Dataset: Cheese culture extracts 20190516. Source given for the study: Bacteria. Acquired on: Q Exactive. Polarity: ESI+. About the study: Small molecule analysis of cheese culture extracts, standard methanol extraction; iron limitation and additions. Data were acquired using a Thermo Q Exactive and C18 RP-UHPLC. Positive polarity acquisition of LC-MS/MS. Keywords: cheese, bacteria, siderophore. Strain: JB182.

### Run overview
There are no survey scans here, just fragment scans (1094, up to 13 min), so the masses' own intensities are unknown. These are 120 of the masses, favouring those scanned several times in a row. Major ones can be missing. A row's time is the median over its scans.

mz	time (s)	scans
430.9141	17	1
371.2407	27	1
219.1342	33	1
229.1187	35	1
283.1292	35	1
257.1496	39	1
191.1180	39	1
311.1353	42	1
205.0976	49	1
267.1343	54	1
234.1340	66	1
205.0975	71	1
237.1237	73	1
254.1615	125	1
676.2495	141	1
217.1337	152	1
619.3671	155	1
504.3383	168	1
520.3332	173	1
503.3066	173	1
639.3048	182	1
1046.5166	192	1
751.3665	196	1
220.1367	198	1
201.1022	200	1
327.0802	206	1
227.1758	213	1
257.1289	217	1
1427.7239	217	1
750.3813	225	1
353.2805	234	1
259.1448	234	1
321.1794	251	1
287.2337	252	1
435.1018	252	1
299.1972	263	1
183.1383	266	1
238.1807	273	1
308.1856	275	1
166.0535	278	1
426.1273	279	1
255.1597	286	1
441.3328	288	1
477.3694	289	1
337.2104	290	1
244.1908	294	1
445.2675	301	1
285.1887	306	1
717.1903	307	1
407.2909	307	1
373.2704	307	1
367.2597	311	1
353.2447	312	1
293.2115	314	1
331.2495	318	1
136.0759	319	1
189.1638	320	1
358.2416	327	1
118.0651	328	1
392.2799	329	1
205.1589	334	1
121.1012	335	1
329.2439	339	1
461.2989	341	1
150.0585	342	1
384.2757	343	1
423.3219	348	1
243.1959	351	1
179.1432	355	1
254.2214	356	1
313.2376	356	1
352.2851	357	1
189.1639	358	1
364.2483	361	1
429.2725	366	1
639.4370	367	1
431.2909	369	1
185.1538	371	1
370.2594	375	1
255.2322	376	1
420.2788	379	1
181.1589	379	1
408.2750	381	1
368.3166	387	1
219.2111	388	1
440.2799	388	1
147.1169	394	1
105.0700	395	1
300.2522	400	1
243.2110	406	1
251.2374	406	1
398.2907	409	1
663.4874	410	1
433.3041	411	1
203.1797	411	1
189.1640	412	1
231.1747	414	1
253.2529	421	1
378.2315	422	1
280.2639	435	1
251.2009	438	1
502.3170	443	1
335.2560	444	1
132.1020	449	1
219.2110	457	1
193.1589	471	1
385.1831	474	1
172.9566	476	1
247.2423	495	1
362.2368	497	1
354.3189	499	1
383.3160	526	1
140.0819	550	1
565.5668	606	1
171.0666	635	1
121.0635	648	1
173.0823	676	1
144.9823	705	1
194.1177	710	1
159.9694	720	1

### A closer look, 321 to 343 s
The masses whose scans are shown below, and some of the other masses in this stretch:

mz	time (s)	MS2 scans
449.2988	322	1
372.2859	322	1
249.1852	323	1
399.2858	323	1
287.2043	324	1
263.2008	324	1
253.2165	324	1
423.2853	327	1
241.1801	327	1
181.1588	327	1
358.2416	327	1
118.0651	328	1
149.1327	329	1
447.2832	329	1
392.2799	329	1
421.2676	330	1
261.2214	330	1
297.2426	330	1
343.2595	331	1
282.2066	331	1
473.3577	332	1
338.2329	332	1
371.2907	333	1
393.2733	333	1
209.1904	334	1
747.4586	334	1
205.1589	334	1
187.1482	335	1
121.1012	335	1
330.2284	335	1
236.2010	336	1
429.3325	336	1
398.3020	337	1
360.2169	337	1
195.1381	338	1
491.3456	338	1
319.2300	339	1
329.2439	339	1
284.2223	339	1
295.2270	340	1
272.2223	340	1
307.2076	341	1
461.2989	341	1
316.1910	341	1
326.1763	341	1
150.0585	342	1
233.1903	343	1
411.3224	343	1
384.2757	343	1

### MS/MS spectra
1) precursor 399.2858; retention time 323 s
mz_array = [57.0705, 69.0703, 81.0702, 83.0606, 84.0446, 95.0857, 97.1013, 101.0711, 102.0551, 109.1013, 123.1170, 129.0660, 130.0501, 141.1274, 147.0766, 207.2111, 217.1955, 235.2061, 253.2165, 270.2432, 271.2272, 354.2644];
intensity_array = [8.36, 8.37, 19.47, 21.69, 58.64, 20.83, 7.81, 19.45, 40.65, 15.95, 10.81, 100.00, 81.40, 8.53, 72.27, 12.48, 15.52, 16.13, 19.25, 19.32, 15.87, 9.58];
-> C21H39N2O5+; most likely C21H38N2O5 as [M+H]+. No structure assigned. Confidence 0.98.
Assigned peaks: 354.2644 C20H36NO4+ loss of CH3NO | 271.2272 C16H31O3+ | 270.2432 C16H32NO2+ | 253.2165 C16H29O2+ | 235.2061 C16H27O+ | 217.1955 C16H25+ | 207.2111 C15H27+ | 147.0766 C5H11N2O3+ | 141.1274 C9H17O+ | 130.0501 C5H8NO3+ | 129.0660 C5H9N2O2+ | 123.1170 C9H15+ | 109.1013 C8H13+ | 102.0551 C4H8NO2+ | 101.0711 C4H9N2O+ | 97.1013 C7H13+ | 95.0857 C7H11+ | 84.0446 C4H6NO+ | 83.0606 C4H7N2+ | 81.0702 C6H9+ | 69.0703 C5H9+ | 57.0705 C4H9+
Candidates for C21H38N2O5 [M+H]+, with the chance of each: 0.04 CCCCCCCC(=O)CCCCCCCC(=O)NC(CCC(N)=O)C(=O)O (in silico) | 0.03 CCCCCCCCC(=O)CCCCCCC(=O)NC(CCC(N)=O)C(=O)O (in silico) | 0.03 CCCCCC(=O)CCCCCCCCCC(=O)NC(CCC(N)=O)C(=O)O (in silico) | 0.90 something else

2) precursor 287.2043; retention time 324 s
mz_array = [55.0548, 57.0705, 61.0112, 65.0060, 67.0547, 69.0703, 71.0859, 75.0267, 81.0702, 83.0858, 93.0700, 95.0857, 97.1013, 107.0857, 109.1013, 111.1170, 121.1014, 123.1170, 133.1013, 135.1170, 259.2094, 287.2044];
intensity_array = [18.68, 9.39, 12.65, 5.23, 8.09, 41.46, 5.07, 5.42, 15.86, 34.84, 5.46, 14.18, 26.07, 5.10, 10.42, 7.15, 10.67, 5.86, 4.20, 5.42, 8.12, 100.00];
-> Best ion formula, uncertain: C16H31O2S+. Another ion of the same compound would help confirm this. Confidence 0.70.
Assigned peaks: 287.2044 C16H31O2S+ (precursor) | 259.2094 C15H31OS+ loss of CO | 135.1170 C10H15+ | 133.1013 C10H13+ | 123.1170 C9H15+ | 121.1014 C9H13+ | 111.1170 C8H15+ | 109.1013 C8H13+ | 107.0857 C8H11+ | 97.1013 C7H13+ | 95.0857 C7H11+ | 93.0700 C7H9+ | 83.0858 C6H11+ | 81.0702 C6H9+ | 75.0267 C3H7S+ | 71.0859 C5H11+ | 69.0703 C5H9+ | 67.0547 C5H7+ | 65.0060 CH5OS+ | 61.0112 C2H5S+ | 57.0705 C4H9+ | 55.0548 C4H7+

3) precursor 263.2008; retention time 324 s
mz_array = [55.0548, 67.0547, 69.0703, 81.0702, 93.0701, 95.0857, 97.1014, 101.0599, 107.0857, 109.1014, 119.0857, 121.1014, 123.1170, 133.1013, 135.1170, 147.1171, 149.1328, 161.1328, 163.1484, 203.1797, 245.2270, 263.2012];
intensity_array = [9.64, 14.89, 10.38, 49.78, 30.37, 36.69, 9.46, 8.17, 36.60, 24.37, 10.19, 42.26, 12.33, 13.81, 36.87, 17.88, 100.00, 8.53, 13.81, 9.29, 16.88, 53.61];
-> Composition C17H27O2+; not identified further. Confidence 1.00.
Assigned peaks: 263.2012 C17H27O2+ (precursor) | 203.1797 C15H23+ loss of C2H4O2 | 163.1484 C12H19+ | 161.1328 C12H17+ | 149.1328 C11H17+ | 147.1171 C11H15+ | 135.1170 C10H15+ | 133.1013 C10H13+ | 123.1170 C9H15+ | 121.1014 C9H13+ | 119.0857 C9H11+ | 109.1014 C8H13+ | 107.0857 C8H11+ | 101.0599 C5H9O2+ | 97.1014 C7H13+ | 95.0857 C7H11+ | 93.0701 C7H9+ | 81.0702 C6H9+ | 69.0703 C5H9+ | 67.0547 C5H7+ | 55.0548 C4H7+

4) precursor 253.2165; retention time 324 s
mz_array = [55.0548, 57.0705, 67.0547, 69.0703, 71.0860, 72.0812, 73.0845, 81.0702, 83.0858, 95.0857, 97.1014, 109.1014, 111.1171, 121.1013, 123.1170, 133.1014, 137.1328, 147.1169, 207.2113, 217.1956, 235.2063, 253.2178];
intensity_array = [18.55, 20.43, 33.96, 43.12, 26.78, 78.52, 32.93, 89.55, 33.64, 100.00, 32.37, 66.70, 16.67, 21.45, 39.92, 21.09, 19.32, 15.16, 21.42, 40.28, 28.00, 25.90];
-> Composition C16H29O2+; not identified further. Confidence 1.00.
Assigned peaks: 253.2178 C16H29O2+ (precursor) | 235.2063 C16H27O+ loss of H2O | 217.1956 C16H25+ loss of 2 H2O | 207.2113 C15H27+ loss of CH2O2 | 137.1328 C10H17+ | 133.1014 C10H13+ | 123.1170 C9H15+ | 121.1013 C9H13+ | 111.1171 C8H15+ | 109.1014 C8H13+ | 97.1014 C7H13+ | 95.0857 C7H11+ | 83.0858 C6H11+ | 81.0702 C6H9+ | 71.0860 C5H11+ | 69.0703 C5H9+ | 67.0547 C5H7+ | 57.0705 C4H9+ | 55.0548 C4H7+

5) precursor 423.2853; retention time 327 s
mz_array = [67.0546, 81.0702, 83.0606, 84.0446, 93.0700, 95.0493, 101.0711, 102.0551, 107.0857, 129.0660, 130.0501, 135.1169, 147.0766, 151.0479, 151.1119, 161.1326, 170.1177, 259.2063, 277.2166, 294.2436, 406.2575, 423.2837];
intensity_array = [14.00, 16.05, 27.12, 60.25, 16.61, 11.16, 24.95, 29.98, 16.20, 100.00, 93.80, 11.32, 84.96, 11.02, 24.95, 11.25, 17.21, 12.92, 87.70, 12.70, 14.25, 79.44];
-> Level 3: related to FA 18:2 amide of glutamine, with +O -H2 (+13.9793 Da). That gives C23H38N2O5 ([M+H]+). Most simply CH2 oxidized to a carbonyl, position undetermined. Treat the relationship as a lead only.
Assigned peaks: 423.2837 C23H39N2O5+ (precursor) | 294.2436 C18H32NO2+ | 277.2166 C18H29O2+ | 259.2063 C18H27O+ | 161.1326 C12H17+ | 147.0766 C5H11N2O3+ | 135.1169 C10H15+ | 130.0501 C5H8NO3+ | 129.0660 C5H9N2O2+ | 107.0857 C8H11+ | 102.0551 C4H8NO2+ | 101.0711 C4H9N2O+ | 95.0493 C6H7O+ | 93.0700 C7H9+ | 84.0446 C4H6NO+ | 83.0606 C4H7N2+ | 81.0702 C6H9+ | 67.0546 C5H7+

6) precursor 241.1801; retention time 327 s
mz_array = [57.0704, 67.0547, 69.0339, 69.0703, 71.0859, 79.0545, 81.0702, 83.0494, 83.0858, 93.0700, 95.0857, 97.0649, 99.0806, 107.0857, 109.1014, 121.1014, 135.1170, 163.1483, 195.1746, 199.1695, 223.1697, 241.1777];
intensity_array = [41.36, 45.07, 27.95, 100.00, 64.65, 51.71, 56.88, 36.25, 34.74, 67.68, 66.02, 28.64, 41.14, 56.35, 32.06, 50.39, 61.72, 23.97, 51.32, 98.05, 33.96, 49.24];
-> Level 3: related to FA 18:2;O, with -C4H8 (-56.0626 Da). Ion C14H25O3+, neutral C14H24O3. Treat the relationship as a lead only.
Assigned peaks: 241.1777 C14H25O3+ (precursor) | 223.1697 C14H23O2+ loss of H2O | 163.1483 C12H19+ loss of C2H6O3 | 135.1170 C10H15+ | 121.1014 C9H13+ | 109.1014 C8H13+ | 107.0857 C8H11+ | 99.0806 C6H11O+ | 97.0649 C6H9O+ | 95.0857 C7H11+ | 93.0700 C7H9+ | 83.0858 C6H11+ | 83.0494 C5H7O+ | 81.0702 C6H9+ | 79.0545 C6H7+ | 71.0859 C5H11+ | 69.0703 C5H9+ | 69.0339 C4H5O+ | 67.0547 C5H7+ | 57.0704 C4H9+

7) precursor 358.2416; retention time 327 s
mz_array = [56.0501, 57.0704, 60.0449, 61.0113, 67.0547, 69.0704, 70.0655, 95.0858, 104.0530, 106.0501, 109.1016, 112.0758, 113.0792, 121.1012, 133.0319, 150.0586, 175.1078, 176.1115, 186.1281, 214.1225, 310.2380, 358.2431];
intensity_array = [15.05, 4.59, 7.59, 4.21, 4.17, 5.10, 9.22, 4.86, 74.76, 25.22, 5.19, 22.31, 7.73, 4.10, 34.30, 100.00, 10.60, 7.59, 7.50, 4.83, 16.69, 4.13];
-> C19H35NO3S, [M+H]+: FA 14:1 amide of methionine or an isomer (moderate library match).
Assigned peaks: 358.2431 C19H36NO3S+ (precursor) | 310.2380 C18H32NO3+ loss of CH4S | 150.0586 C5H12NO2S+ | 133.0319 C5H9O2S+ | 121.1012 C9H13+ | 109.1016 C8H13+ | 106.0501 C3H8NO3+ | 104.0530 C4H10NS+ | 95.0858 C7H11+ | 69.0704 C5H9+ | 67.0547 C5H7+ | 61.0113 C2H5S+ | 57.0704 C4H9+ | 56.0501 C3H6N+

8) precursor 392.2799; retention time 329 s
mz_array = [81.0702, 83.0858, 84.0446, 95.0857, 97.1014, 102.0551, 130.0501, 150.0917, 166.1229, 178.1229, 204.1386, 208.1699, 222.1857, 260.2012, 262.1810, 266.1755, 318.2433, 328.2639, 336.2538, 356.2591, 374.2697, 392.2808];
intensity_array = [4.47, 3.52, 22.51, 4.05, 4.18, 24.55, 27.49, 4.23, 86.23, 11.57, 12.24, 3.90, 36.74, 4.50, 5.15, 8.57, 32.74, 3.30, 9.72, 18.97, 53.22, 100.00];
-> Composition C23H38NO4+; not identified further. Confidence 0.94.
Assigned peaks: 392.2808 C23H38NO4+ (precursor) | 374.2697 C23H36NO3+ loss of H2O | 356.2591 C23H34NO2+ loss of 2 H2O | 336.2538 C20H34NO3+ loss of C3H4O | 318.2433 C20H32NO2+ loss of C3H6O2 | 266.1755 C15H24NO3+ | 262.1810 C16H24NO2+ | 260.2012 C17H26NO+ | 222.1857 C14H24NO+ | 208.1699 C13H22NO+ | 204.1386 C13H18NO+ | 178.1229 C11H16NO+ | 166.1229 C10H16NO+ | 150.0917 C9H12NO+ | 130.0501 C5H8NO3+ | 102.0551 C4H8NO2+ | 97.1014 C7H13+ | 95.0857 C7H11+ | 84.0446 C4H6NO+ | 83.0858 C6H11+ | 81.0702 C6H9+

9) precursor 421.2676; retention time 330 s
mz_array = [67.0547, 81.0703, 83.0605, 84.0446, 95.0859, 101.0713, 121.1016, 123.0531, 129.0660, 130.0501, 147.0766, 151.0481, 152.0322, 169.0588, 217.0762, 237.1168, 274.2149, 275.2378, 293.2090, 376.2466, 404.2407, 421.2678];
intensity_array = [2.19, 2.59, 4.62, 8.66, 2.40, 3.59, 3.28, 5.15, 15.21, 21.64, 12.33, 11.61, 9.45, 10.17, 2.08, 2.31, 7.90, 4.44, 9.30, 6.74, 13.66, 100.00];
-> C21H38N2NaO5+; most likely C21H38N2O5 as [M+Na]+. No structure assigned. Confidence 0.98.
Assigned peaks: 421.2678 C21H38N2NaO5+ (precursor) | 404.2407 C21H35NNaO5+ loss of NH3 | 376.2466 C20H35NNaO4+ loss of CH3NO | 293.2090 C16H30NaO3+ | 275.2378 C19H31O+ | 274.2149 C16H29NNaO+ | 169.0588 C5H10N2NaO3+ | 152.0322 C5H7NNaO3+ | 151.0481 C5H8N2NaO2+ | 147.0766 C5H11N2O3+ | 130.0501 C5H8NO3+ | 129.0660 C5H9N2O2+ | 123.0531 C4H8N2NaO+ | 121.1016 C9H13+ | 101.0713 C4H9N2O+ | 95.0859 C7H11+ | 84.0446 C4H6NO+ | 83.0605 C4H7N2+ | 81.0703 C6H9+ | 67.0547 C5H7+

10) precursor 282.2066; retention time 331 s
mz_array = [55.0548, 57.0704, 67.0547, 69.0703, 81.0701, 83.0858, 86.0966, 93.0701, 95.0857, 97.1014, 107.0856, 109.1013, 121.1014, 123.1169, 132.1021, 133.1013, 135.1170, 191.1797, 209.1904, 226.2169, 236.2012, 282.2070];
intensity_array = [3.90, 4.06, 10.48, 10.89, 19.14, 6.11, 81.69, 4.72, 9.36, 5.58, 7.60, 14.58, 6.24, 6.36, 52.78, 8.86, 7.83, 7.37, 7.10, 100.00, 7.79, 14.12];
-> C16H28NO3+; most likely C16H27NO3 as [M+H]+. No structure assigned. Confidence 0.90.
Assigned peaks: 282.2070 C16H28NO3+ (precursor) | 236.2012 C15H26NO+ loss of CH2O2 | 226.2169 C14H28NO+ loss of C2O2 | 209.1904 C14H25O+ loss of C2H3NO2 | 191.1797 C14H23+ loss of C2H5NO3 | 135.1170 C10H15+ | 133.1013 C10H13+ | 132.1021 C6H14NO2+ | 123.1169 C9H15+ | 121.1014 C9H13+ | 109.1013 C8H13+ | 107.0856 C8H11+ | 97.1014 C7H13+ | 95.0857 C7H11+ | 93.0701 C7H9+ | 86.0966 C5H12N+ | 83.0858 C6H11+ | 81.0701 C6H9+ | 69.0703 C5H9+ | 67.0547 C5H7+ | 57.0704 C4H9+

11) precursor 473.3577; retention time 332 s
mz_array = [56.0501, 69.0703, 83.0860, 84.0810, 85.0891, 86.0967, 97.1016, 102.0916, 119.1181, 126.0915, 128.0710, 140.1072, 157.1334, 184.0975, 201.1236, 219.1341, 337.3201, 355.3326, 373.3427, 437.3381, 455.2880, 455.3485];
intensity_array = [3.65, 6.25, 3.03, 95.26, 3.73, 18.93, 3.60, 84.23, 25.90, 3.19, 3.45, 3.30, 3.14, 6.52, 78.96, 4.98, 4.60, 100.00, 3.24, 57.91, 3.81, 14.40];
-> Precursor loses H2O to 455.3485. Formula candidates: C25H49N2O6+ 0.76. The first would be C25H48N2O6 as [M+H]+. If C25H49N2O6+: peaks explained: 455.3485 C25H47N2O5+, 437.3381 C25H45N2O4+, 355.3326 C21H43N2O2+, 219.1341 C9H19N2O4+, 201.1236 C9H17N2O3+, 184.0975 C9H14NO3+, 119.1181 C5H15N2O+, 102.0916 C5H12NO+, 86.0967 C5H12N+, 84.0810 C5H10N+, 69.0703 C5H9+. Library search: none.

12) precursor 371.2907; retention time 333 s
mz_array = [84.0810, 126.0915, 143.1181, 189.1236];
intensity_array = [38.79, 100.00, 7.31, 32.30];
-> C20H39N2O4+; most likely C20H38N2O4 as [M+H]+. No structure assigned. Confidence 0.99. Likely class: Carboxylic acids and derivatives.
Assigned peaks: 189.1236 C8H17N2O3+ | 143.1181 C7H15N2O+ | 126.0915 C7H12NO+ | 84.0810 C5H10N+
Candidates for C20H38N2O4 [M+H]+, with the chance of each: 0.35 2-acetamido-6-(dodecanoylamino)hexanoic acid, CCCCCCCCCCCC(=O)NCCCCC(NC(C)=O)C(=O)O | 0.15 CCCCCCCCCCCC(=O)NC(CCCCNC(C)=O)C(=O)O (in silico) | 0.50 something else

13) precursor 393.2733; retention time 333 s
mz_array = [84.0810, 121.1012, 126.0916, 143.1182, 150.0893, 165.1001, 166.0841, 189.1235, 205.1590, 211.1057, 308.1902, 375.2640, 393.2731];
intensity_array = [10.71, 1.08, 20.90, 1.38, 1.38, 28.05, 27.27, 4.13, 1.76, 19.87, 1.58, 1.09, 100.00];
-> Comes out with scan 12, and the two masses fit one molecule, C20H38N2O4, as [M+H]+ there and [M+Na]+ here. So this ion is probably C20H38N2NaO4+.
Assigned peaks: 393.2731 C20H38N2NaO4+ (precursor) | 211.1057 C8H16N2NaO3+ | 205.1590 C14H21O+ | 189.1235 C8H17N2O3+ | 166.0841 C7H13NNaO2+ | 165.1001 C7H14N2NaO+ | 150.0893 C7H13NNaO+ | 143.1182 C7H15N2O+ | 126.0916 C7H12NO+ | 84.0810 C5H10N+
Candidates for C20H38N2O4 [M+Na]+, with the chance of each: 0.21 CCCCCCCCCCCC(=O)NC(CCCCNC(C)=O)C(=O)O (in silico) | 0.79 something else

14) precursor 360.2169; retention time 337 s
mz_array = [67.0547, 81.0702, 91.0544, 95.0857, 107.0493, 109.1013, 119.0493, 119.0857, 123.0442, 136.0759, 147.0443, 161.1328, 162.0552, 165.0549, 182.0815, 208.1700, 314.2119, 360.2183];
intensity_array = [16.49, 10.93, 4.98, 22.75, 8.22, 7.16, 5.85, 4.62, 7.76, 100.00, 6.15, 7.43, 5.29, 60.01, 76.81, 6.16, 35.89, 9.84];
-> FA 12:2 amide of tyrosine, C21H29NO4, [M+H]+ (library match).
Assigned peaks: 360.2183 C21H30NO4+ (precursor) | 314.2119 C20H28NO2+ loss of CH2O2 | 208.1700 C13H22NO+ | 182.0815 C9H12NO3+ | 165.0549 C9H9O3+ | 162.0552 C9H8NO2+ | 161.1328 C12H17+ | 147.0443 C9H7O2+ | 136.0759 C8H10NO+ | 123.0442 C7H7O2+ | 119.0857 C9H11+ | 119.0493 C8H7O+ | 109.1013 C8H13+ | 107.0493 C7H7O+ | 95.0857 C7H11+ | 91.0544 C7H7+ | 81.0702 C6H9+ | 67.0547 C5H7+

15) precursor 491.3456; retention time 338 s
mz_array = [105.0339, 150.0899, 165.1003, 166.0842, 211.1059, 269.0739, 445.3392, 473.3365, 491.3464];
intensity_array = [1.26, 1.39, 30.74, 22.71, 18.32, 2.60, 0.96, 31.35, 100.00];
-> C26H48N2NaO5+; most likely C26H48N2O5 as [M+Na]+. No structure assigned. Confidence 0.93.
Assigned peaks: 491.3464 C26H48N2NaO5+ (precursor) | 473.3365 C26H46N2NaO4+ loss of H2O | 211.1059 C8H16N2NaO3+ | 166.0842 C7H13NNaO2+ | 165.1003 C7H14N2NaO+ | 150.0899 C7H13NNaO+ | 105.0339 C7H5O+

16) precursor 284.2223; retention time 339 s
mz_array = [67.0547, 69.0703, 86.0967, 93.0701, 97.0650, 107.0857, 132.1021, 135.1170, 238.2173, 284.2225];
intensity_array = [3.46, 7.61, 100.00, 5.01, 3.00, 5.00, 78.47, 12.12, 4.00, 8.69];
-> C16H30NO3+; most likely C16H29NO3 as [M+H]+. No structure assigned. Confidence 0.73.
Assigned peaks: 284.2225 C16H30NO3+ (precursor) | 238.2173 C15H28NO+ loss of CH2O2 | 135.1170 C10H15+ | 132.1021 C6H14NO2+ | 107.0857 C8H11+ | 93.0701 C7H9+ | 86.0967 C5H12N+ | 69.0703 C5H9+

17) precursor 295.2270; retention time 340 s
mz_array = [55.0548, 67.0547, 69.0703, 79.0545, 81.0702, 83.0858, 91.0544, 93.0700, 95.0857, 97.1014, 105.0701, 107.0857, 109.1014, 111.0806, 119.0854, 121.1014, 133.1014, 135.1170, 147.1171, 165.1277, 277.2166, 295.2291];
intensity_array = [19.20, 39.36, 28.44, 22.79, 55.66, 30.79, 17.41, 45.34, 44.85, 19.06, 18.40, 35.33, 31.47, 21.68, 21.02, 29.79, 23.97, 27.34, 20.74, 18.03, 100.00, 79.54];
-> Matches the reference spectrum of FA 18:3;O: C18H30O3, ion [M+H]+. Only the carbons, unsaturation and extra oxygens of the chain are known.
Assigned peaks: 295.2291 C18H31O3+ (precursor) | 277.2166 C18H29O2+ loss of H2O | 165.1277 C11H17O+ | 147.1171 C11H15+ | 135.1170 C10H15+ | 133.1014 C10H13+ | 121.1014 C9H13+ | 119.0854 C9H11+ | 109.1014 C8H13+ | 107.0857 C8H11+ | 105.0701 C8H9+ | 97.1014 C7H13+ | 95.0857 C7H11+ | 93.0700 C7H9+ | 91.0544 C7H7+ | 83.0858 C6H11+ | 81.0702 C6H9+ | 79.0545 C6H7+ | 69.0703 C5H9+ | 67.0547 C5H7+ | 55.0548 C4H7+

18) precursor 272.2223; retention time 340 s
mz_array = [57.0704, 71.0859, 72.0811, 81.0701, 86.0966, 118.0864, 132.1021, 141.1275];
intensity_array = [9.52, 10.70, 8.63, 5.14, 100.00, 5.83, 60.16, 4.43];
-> C15H30NO3+; most likely C15H29NO3 as [M+H]+. No structure assigned. Confidence 0.99. Likely class: Carboxylic acids and derivatives.
Assigned peaks: 141.1275 C9H17O+ | 132.1021 C6H14NO2+ | 118.0864 C5H12NO2+ | 86.0966 C5H12N+ | 81.0701 C6H9+ | 72.0811 C4H10N+ | 71.0859 C5H11+ | 57.0704 C4H9+
Candidates for C15H29NO3 [M+H]+, with the chance of each: 0.12 Leu-C9:0, CCCCCCCCC(=O)NC(CC(C)C)C(=O)O (in silico) | 0.04 4-methyl-2-(7-methyloctanoylamino)pentanoic acid, CC(C)CCCCCC(=O)NC(CC(C)C)C(=O)O | 0.84 something else

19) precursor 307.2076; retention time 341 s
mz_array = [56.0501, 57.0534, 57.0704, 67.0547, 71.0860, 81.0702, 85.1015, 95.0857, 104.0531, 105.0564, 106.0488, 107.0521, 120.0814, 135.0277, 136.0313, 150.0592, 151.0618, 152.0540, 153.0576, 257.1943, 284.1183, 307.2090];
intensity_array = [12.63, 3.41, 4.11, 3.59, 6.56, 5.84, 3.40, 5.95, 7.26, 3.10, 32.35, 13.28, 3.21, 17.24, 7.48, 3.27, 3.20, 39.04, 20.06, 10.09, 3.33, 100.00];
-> Low-mass fragments fit 95.0857 C7H11+, 85.1015 C6H13+, 81.0702 C6H9+, 71.0860 C5H11+, 67.0547 C5H7+, 57.0704 C4H9+, 56.0501 C3H6N+. No confident formula. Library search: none.

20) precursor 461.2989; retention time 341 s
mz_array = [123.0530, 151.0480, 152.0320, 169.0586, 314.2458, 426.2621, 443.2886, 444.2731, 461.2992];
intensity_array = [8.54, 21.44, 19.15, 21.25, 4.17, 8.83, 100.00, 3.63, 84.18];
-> C24H42N2NaO5+; most likely C24H42N2O5 as [M+Na]+. No structure assigned. Confidence 0.97.
Assigned peaks: 461.2992 C24H42N2NaO5+ (precursor) | 443.2886 C24H40N2NaO4+ loss of H2O | 314.2458 C19H33NNaO+ | 169.0586 C5H10N2NaO3+ | 152.0320 C5H7NNaO3+ | 151.0480 C5H8N2NaO2+ | 123.0530 C4H8N2NaO+

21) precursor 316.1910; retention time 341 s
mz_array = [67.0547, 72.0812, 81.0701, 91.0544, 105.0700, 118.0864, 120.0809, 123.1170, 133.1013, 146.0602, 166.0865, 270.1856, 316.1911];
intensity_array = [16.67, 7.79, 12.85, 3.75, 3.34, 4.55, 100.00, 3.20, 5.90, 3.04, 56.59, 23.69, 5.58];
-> [M+H]+ of FA 10:2 amide of phenylalanine, C19H25NO3; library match, given at the level the spectrum supports. Double-bond position and branching are not determined.
Assigned peaks: 316.1911 C19H26NO3+ (precursor) | 270.1856 C18H24NO+ loss of CH2O2 | 166.0865 C9H12NO2+ | 146.0602 C9H8NO+ | 133.1013 C10H13+ | 123.1170 C9H15+ | 120.0809 C8H10N+ | 118.0864 C5H12NO2+ | 105.0700 C8H9+ | 91.0544 C7H7+ | 81.0701 C6H9+ | 72.0812 C4H10N+ | 67.0547 C5H7+

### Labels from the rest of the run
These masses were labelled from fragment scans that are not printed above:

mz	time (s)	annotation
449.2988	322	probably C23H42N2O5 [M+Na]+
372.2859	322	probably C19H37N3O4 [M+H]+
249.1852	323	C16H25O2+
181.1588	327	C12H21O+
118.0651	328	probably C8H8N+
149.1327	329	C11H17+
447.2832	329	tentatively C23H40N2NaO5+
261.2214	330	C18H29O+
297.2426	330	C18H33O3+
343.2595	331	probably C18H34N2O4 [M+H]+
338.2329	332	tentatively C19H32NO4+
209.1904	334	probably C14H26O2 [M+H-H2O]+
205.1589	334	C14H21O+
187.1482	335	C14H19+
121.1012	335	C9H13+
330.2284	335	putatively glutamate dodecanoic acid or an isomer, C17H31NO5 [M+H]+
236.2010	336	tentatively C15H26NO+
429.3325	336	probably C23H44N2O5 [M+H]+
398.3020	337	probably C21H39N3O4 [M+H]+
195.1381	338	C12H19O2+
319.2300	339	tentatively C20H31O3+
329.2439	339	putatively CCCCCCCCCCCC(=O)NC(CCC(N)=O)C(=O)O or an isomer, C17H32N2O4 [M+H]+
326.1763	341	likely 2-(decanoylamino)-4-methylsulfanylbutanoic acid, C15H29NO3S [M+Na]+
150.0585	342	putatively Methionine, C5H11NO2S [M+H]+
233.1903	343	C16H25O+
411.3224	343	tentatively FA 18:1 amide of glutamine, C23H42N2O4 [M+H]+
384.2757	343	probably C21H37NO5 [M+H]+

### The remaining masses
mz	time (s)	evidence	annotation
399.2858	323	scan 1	probably C21H38N2O5 [M+H]+
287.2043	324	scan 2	tentatively C16H31O2S+
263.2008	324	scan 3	C17H27O2+
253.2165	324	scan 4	C16H29O2+
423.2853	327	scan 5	probably C23H38N2O5 [M+H]+
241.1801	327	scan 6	C14H25O3+
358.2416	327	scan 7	tentatively FA 14:1 amide of methionine or an isomer, C19H35NO3S [M+H]+
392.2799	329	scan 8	C23H38NO4+
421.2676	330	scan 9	probably C21H38N2O5 [M+Na]+
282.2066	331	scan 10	probably C16H27NO3 [M+H]+
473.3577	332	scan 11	unlabelled
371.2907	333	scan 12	probably C20H38N2O4 [M+H]+
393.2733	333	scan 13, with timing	probably [M+Na]+ of the molecule that gives 371.2907 (C20H38N2O4)
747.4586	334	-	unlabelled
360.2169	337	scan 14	putatively FA 12:2 amide of tyrosine, C21H29NO4 [M+H]+
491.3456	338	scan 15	probably C26H48N2O5 [M+Na]+
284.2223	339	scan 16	probably C16H29NO3 [M+H]+
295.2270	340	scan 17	putatively FA 18:3;O, C18H30O3 [M+H]+
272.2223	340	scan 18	probably C15H29NO3 [M+H]+
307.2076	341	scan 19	unlabelled
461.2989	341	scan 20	probably C24H42N2O5 [M+Na]+
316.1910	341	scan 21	putatively FA 10:2 amide of phenylalanine, C19H25NO3 [M+H]+

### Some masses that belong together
- At 333 s, 2 masses probably come from one molecule, C20H38N2O4: 371.2907 [M+H]+ and 393.2733 [M+Na]+.